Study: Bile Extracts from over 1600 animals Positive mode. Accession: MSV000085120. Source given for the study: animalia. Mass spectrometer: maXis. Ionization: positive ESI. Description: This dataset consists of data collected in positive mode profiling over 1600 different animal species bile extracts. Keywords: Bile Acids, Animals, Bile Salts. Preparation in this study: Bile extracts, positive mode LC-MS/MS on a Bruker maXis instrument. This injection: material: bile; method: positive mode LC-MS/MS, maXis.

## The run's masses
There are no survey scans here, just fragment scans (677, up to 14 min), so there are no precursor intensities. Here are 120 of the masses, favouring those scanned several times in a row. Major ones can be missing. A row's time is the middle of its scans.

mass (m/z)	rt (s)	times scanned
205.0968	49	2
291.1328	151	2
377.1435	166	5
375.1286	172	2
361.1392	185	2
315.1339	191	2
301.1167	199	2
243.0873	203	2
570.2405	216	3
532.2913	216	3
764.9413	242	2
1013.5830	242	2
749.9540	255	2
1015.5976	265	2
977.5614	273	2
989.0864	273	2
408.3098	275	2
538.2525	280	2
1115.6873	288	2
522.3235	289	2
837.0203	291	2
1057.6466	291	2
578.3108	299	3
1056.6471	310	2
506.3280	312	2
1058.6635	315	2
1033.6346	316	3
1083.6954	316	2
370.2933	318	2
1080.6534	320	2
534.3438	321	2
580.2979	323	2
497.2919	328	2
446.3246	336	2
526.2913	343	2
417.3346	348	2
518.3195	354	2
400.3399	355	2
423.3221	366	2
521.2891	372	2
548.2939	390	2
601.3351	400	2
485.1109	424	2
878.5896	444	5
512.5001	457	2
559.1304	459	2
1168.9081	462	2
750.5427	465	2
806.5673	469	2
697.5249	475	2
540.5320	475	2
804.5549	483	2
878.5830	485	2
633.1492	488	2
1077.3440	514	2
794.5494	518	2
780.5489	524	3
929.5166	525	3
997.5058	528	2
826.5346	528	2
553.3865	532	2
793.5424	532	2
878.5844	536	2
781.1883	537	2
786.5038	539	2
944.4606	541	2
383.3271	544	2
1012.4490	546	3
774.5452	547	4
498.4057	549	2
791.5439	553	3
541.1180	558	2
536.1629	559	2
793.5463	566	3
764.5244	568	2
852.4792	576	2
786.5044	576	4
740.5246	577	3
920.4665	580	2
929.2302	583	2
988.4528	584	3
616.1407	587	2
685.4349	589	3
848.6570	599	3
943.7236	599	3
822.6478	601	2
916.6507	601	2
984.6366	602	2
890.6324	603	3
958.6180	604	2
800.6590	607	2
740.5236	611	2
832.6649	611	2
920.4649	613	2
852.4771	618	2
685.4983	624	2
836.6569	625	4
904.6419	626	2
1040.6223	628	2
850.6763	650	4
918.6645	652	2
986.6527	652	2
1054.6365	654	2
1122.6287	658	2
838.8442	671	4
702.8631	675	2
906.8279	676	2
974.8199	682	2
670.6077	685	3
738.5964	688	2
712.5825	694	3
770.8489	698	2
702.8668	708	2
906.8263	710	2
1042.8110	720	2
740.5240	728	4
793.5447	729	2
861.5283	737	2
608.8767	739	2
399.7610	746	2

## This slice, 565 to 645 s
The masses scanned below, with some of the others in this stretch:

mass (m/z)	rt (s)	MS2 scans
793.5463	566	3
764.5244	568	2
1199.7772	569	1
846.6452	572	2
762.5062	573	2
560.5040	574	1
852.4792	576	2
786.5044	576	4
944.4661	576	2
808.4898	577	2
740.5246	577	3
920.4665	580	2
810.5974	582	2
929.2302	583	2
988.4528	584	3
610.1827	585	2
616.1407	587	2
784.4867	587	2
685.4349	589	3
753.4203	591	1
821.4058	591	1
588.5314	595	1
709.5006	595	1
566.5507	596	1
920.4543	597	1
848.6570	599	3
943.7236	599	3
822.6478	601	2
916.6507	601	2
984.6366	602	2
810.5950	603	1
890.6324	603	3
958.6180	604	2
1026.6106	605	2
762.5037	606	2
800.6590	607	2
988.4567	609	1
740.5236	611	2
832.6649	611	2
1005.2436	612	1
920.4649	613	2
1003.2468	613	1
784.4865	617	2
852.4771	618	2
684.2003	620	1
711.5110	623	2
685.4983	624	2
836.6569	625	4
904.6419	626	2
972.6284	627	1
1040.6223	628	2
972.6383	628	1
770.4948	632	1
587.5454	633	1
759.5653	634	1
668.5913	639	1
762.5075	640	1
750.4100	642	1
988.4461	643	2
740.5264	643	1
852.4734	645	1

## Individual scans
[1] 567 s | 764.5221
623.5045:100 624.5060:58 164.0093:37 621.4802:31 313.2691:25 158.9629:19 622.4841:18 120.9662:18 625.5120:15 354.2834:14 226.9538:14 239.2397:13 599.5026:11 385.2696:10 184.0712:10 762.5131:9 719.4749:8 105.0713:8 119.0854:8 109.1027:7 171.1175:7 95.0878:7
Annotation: Ion formula probably C43H75NO8P+.
Peak formulas, by exact mass: 105.0713 = C8H9+ | 109.1027 = C8H13+ | 119.0854 = C9H11+ | 164.0093 = C4H7NO4P+ | 171.1175 = C13H15+ | 184.0712 = C5H15NO4P+ | 599.5026 = C39H67O4+ (loss of C4H8NO4P) | 623.5045 = C41H67O4+ (loss of C2H8NO4P) | 624.5060 = C37H71NO4P+ (loss of C6H4O4)

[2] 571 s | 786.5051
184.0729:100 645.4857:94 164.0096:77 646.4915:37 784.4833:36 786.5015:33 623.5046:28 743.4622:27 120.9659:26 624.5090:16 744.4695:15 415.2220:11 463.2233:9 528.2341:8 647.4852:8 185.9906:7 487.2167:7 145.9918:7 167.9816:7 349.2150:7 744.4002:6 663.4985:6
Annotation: Ion formula C43H74NNaO8P+; adduct and structure open.
Peak formulas, by exact mass: 167.9816 = C4H4NNaO3P+ | 185.9906 = C4H6NNaO4P+ | 743.4622 = C41H69NaO8P+ (loss of C2H5N) | 786.5015 = precursor

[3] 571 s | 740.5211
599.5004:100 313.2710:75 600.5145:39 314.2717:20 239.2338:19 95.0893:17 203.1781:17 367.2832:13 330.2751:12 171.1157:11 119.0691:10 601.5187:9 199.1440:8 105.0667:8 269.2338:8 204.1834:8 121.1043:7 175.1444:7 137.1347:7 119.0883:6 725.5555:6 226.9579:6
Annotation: Level 3: PE 36:4 | C41H74NO8P | [M+H]+.
Peak formulas, by exact mass: 119.0691 = C5H11O3+ | 171.1157 = C13H15+ | 203.1781 = C15H23+ | 239.2338 = C16H31O+ | 313.2710 = C19H37O3+ | 367.2832 = C22H39O4+ | 599.5004 = C39H67O4+ (loss of C2H8NO4P)

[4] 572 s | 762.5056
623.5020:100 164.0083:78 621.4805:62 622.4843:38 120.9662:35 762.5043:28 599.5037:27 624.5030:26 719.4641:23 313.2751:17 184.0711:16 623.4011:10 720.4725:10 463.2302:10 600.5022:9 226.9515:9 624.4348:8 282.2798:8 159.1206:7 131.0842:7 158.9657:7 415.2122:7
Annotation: Ion formula C41H74NNaO8P+; adduct and structure open.
Peak formulas, by exact mass: 164.0083 = C2H8NNaO4P+ | 282.2798 = C18H36NO+ | 313.2751 = C19H37O3+ | 621.4805 = C39H66NaO4+ (loss of C2H8NO4P) | 719.4641 = C39H69NaO8P+ (loss of C2H5N) | 762.5043 = precursor

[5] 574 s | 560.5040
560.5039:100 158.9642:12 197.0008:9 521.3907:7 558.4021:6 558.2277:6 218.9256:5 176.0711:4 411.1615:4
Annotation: Ion formula probably C36H66NO3+. This scan alone may not settle the call.

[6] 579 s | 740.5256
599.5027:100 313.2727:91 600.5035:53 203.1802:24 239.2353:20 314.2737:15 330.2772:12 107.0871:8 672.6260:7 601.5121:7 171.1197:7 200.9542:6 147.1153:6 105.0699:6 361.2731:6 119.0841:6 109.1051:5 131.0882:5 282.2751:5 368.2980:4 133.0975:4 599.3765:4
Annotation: Likely formula C41H74NO8P ([M+H]+, ion C41H75NO8P+). Likely class: Glycerophospholipids.
Peak formulas, by exact mass: 105.0699 = C8H9+ | 107.0871 = C8H11+ | 119.0841 = C9H11+ | 147.1153 = C11H15+ | 203.1802 = C15H23+ | 239.2353 = C16H31O+ | 313.2727 = C19H37O3+ | 330.2772 = C22H36NO+ | 361.2731 = C23H37O3+ | 368.2980 = C25H38NO+ | 599.3765 = C32H56O8P+ (loss of C9H19N) | 599.5027 = C39H67O4+ (loss of C2H8NO4P)

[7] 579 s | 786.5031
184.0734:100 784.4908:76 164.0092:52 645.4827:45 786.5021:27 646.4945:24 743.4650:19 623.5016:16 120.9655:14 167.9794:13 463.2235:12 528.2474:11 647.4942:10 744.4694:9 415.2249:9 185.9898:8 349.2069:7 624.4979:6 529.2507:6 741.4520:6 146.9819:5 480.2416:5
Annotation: Ion formula C43H74NNaO8P+; adduct and structure open. Likely class: Glycerophospholipids. This scan alone may not settle the call.
Peak formulas, by exact mass: 146.9819 = C2H5NaO4P+ | 528.2474 = C27H40NNaO6P+ | 741.4520 = C41H67NaO8P+ (loss of C2H7N) | 743.4650 = C41H69NaO8P+ (loss of C2H5N) | 786.5021 = precursor

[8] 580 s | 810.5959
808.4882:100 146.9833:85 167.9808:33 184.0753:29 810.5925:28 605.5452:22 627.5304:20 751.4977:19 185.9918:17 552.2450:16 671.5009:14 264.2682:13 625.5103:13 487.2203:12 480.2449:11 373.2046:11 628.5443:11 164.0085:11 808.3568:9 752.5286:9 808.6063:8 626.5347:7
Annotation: Ion formula probably C46H85NO8P+. Likely class: Glycerophospholipids. This scan alone may not settle the call.
Peak formulas, by exact mass: 146.9833 = C4H4O4P+ | 184.0753 = C12H10NO+ | 264.2682 = C18H34N+ | 671.5009 = C38H72O7P+ (loss of C8H13NO) | 752.5286 = C42H75NO8P+ (loss of C4H10) | 810.5925 = precursor

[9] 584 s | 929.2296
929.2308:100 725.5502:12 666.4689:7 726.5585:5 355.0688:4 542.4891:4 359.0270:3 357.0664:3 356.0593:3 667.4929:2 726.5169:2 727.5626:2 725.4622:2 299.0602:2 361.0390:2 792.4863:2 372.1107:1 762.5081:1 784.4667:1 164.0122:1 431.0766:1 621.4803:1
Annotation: Likely siloxane background ion. This scan alone may not settle the call.

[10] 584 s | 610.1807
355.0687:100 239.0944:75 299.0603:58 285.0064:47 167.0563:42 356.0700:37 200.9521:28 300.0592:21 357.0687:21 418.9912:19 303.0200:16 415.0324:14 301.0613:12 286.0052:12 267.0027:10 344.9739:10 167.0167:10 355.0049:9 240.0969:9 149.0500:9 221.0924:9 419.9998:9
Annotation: Likely siloxane background ion. This scan alone may not settle the call.

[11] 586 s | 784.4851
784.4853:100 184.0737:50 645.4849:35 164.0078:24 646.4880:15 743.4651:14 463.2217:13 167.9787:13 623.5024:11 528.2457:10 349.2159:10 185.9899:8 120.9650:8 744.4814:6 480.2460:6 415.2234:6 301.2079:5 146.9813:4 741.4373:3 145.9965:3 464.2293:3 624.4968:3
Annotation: Ion formula probably C43H72NNaO8P+.
Peak formulas, by exact mass: 145.9965 = C2H6NNaO3P+ | 146.9813 = C2H5NaO4P+ | 164.0078 = C2H8NNaO4P+ | 528.2457 = C27H40NNaO6P+ | 741.4373 = C41H67NaO8P+ (loss of C2H5N) | 784.4853 = precursor

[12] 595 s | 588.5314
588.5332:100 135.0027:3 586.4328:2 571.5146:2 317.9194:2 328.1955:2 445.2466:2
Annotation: Ion formula probably C38H70NO3+. This scan alone may not settle the call.

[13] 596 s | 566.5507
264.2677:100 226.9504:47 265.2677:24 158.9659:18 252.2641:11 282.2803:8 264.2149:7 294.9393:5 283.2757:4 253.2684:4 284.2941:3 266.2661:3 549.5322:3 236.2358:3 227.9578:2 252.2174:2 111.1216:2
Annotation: Lipid: Cer 18:1;O2/18:0 (C36H71NO3, [M+H]+). Double-bond positions are not determined.
Peak formulas, by exact mass: 264.2677 = C18H34N+ | 282.2803 = C18H36NO+

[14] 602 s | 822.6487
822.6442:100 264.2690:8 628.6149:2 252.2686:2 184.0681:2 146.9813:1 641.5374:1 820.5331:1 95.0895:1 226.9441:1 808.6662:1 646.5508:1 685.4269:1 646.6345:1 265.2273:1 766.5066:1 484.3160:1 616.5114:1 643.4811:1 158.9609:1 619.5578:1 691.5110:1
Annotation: A weak lead: HexCer 40:1;O3, C46H89NO9, [M+Na]+. This scan alone may not settle the call.
Peak formulas, by exact mass: 252.2686 = C17H34N+ | 264.2690 = C18H34N+ | 616.5114 = C35H70NO7+ | 619.5578 = C38H76NaO4+ | 691.5110 = C39H72NaO8+ (loss of C7H17NO) | 822.6442 = precursor

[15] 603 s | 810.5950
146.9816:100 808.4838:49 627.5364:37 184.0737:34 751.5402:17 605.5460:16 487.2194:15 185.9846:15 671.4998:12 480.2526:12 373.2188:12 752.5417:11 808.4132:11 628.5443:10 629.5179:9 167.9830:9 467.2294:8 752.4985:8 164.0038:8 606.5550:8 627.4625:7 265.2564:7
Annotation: Ion formula probably C46H85NO8P+.

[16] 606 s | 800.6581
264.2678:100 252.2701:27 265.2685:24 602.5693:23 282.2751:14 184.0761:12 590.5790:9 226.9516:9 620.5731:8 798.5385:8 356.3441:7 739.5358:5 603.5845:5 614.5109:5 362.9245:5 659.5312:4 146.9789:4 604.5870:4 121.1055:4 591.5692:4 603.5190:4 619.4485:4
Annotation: Probably HexCer 40:1;O3, C46H89NO9, as [M+H]+.
Peak formulas, by exact mass: 184.0761 = C12H10NO+ | 252.2701 = C17H34N+ | 264.2678 = C18H34N+ | 591.5692 = C39H75O3+ | 602.5693 = C36H76NO5+ (loss of C10H14O4) | 603.5190 = C35H71O7+ (loss of C11H19NO2) | 603.5845 = C44H75+ | 604.5870 = C43H74N+ | 620.5731 = C43H74NO+

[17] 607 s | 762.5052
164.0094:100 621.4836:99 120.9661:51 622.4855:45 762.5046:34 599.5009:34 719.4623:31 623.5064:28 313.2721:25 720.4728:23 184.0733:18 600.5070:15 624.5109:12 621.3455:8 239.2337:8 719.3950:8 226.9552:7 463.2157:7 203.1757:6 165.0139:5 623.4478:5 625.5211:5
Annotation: Ion formula C41H74NNaO8P+; adduct and structure open.
Peak formulas, by exact mass: 313.2721 = C19H37O3+ | 621.3455 = C32H55NaO8P+ (loss of C9H19N) | 621.4836 = C39H66NaO4+ (loss of C2H8NO4P) | 625.5211 = C39H70NaO4+ (loss of C2H4NO4P) | 719.4623 = C39H69NaO8P+ (loss of C2H5N) | 762.5046 = precursor

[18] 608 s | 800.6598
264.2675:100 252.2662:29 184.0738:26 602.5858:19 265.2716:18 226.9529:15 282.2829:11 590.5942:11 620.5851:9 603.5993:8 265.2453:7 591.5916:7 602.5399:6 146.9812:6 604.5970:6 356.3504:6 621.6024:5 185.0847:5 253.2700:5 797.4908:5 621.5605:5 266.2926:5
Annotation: Likely formula C46H89NO9 ([M+H]+, ion C46H90NO9+).
Peak formulas, by exact mass: 252.2662 = C17H34N+ | 264.2675 = C18H34N+ | 356.3504 = C22H46NO2+ | 602.5399 = C35H72NO6+ (loss of C11H18O3) | 602.5858 = C40H76NO2+ (loss of C6H14O7) | 604.5970 = C40H78NO2+ (loss of C6H12O7) | 621.5605 = C43H73O2+

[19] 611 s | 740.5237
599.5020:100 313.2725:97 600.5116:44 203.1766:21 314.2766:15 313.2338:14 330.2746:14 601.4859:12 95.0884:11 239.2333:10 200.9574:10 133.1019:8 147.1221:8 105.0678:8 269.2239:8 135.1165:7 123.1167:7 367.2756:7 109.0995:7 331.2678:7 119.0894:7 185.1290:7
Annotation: PE 36:4, C41H74NO8P, [M+H]+; phosphatidylethanolamine by its class-specific fragments.
Peak formulas, by exact mass: 109.0995 = C8H13+ | 123.1167 = C9H15+ | 133.1019 = C10H13+ | 135.1165 = C10H15+ | 269.2239 = C20H29+ | 313.2338 = C18H33O4+ | 313.2725 = C19H37O3+ | 599.5020 = C39H67O4+ (loss of C2H8NO4P) | 600.5116 = C35H71NO4P+ (loss of C6H4O4) | 601.4859 = C38H65O5+ (loss of C3H10NO3P)

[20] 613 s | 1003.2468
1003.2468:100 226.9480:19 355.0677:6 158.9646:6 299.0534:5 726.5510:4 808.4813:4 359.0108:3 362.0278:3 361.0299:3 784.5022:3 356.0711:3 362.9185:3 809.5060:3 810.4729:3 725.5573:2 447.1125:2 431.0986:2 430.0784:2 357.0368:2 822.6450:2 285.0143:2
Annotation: Likely siloxane background ion. This scan alone may not settle the call.

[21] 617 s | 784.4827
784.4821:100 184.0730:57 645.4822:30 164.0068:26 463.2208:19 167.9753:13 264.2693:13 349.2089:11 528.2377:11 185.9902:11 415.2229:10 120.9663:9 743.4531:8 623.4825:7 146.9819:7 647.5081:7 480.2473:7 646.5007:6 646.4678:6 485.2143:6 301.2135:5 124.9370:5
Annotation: Ion formula probably C43H72NNaO8P+.
Peak formulas, by exact mass: 146.9819 = C2H5NaO4P+ | 164.0068 = C2H8NNaO4P+ | 185.9902 = C4H6NNaO4P+ | 264.2693 = C18H34N+ | 743.4531 = C41H69NaO8P+ (loss of C2H3N) | 784.4821 = precursor

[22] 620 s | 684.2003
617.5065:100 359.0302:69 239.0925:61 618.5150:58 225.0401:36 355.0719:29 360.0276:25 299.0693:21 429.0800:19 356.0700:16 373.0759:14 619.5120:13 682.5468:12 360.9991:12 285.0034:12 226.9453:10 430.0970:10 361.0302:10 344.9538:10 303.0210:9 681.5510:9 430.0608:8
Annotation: Likely siloxane background ion. This scan alone may not settle the call.

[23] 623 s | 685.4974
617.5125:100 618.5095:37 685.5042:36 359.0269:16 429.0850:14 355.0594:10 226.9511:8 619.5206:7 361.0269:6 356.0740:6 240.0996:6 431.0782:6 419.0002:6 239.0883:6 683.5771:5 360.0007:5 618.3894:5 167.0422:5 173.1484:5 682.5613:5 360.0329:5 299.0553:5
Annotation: Likely siloxane background ion. This scan alone may not settle the call.

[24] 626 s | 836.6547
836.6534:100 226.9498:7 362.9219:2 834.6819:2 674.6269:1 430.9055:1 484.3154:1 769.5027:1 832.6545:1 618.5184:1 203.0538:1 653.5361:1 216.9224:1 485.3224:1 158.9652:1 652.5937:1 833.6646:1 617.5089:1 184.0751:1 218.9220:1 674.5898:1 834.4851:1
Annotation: Ion formula probably C49H91NO7P+. This scan alone may not settle the call.

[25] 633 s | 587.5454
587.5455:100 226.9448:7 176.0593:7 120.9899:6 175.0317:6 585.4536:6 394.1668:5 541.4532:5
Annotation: Likely inorganic or metal-containing ion. This scan alone may not settle the call.

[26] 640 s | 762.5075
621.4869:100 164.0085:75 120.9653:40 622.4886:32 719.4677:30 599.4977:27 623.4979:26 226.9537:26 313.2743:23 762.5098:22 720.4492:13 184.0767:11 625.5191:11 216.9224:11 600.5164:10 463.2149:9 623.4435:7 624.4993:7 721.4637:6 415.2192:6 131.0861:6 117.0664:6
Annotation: Ion formula probably C41H74NNaO8P+. This ion alone may not settle the call.
Peak formulas, by exact mass: 131.0861 = C10H11+ | 164.0085 = C2H8NNaO4P+ | 184.0767 = C12H10NO+ | 313.2743 = C19H37O3+ | 625.5191 = C39H70NaO4+ (loss of C2H4NO4P) | 719.4677 = C39H69NaO8P+ (loss of C2H5N) | 720.4492 = C38H68NNaO8P+ (loss of C3H6) | 762.5098 = precursor

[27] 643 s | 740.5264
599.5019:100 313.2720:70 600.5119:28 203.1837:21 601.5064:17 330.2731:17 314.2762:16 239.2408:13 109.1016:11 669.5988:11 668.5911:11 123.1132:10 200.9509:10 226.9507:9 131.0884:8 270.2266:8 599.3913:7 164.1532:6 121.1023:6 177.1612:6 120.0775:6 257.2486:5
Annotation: Likely formula C41H74NO8P ([M+H]+, ion C41H75NO8P+). Likely class: Glycerophospholipids.
Peak formulas, by exact mass: 109.1016 = C8H13+ | 121.1023 = C9H13+ | 257.2486 = C16H33O2+ | 313.2720 = C19H37O3+ | 599.5019 = C39H67O4+ (loss of C2H8NO4P)

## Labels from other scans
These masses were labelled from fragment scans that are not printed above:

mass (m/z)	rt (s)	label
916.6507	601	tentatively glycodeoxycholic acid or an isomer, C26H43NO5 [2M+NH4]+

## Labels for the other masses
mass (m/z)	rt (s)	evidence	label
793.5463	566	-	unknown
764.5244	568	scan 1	tentatively C43H75NO8P+
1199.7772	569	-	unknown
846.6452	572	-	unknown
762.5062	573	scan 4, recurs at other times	C41H74NNaO8P+ (perhaps background, or a peak's tail)
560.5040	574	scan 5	tentatively C36H66NO3+
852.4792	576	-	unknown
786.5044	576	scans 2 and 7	C43H74NNaO8P+
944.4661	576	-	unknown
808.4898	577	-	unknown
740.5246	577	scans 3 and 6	PE 36:4, C41H74NO8P [M+H]+
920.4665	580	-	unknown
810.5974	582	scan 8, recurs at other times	tentatively C46H85NO8P+ (perhaps background, or a peak's tail)
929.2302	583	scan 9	probably a siloxane background ion
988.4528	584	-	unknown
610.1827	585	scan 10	probably a siloxane background ion
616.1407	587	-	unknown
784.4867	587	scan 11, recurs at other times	tentatively C43H72NNaO8P+ (perhaps background, or a peak's tail)
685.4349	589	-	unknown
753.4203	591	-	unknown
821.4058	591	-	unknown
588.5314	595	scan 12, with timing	tentatively C38H70NO3+, though it may just be [M+Na]+ of the molecule that gives 566.5507 (Cer 18:1;O2/18:0)
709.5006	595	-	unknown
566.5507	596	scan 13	Cer 18:1;O2/18:0, C36H71NO3 [M+H]+
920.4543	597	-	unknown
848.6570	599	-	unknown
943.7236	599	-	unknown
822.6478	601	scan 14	tentatively HexCer 40:1;O3, C46H89NO9 [M+Na]+
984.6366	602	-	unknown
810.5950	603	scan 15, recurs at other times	tentatively C46H85NO8P+ (perhaps background, or a peak's tail)
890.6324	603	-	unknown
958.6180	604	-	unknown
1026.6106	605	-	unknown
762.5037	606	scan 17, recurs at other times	C41H74NNaO8P+ (perhaps background, or a peak's tail)
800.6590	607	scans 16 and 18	likely HexCer 40:1;O3, C46H89NO9 [M+H]+
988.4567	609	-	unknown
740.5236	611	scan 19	PE 36:4, C41H74NO8P [M+H]+
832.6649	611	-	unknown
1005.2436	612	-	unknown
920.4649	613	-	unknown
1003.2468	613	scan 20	probably a siloxane background ion
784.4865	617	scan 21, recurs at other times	tentatively C43H72NNaO8P+ (perhaps background, or a peak's tail)
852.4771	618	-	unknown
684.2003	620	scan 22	probably a siloxane background ion
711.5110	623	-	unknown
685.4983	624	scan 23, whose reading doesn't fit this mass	unknown
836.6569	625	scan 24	tentatively C49H91NO7P+
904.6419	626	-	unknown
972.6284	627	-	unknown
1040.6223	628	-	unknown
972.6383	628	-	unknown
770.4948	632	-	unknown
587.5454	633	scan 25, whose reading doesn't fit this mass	unknown
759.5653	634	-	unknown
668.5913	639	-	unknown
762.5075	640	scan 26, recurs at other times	tentatively C41H74NNaO8P+ (perhaps background, or a peak's tail)
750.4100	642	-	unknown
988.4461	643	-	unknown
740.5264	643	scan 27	probably C41H74NO8P [M+H]+
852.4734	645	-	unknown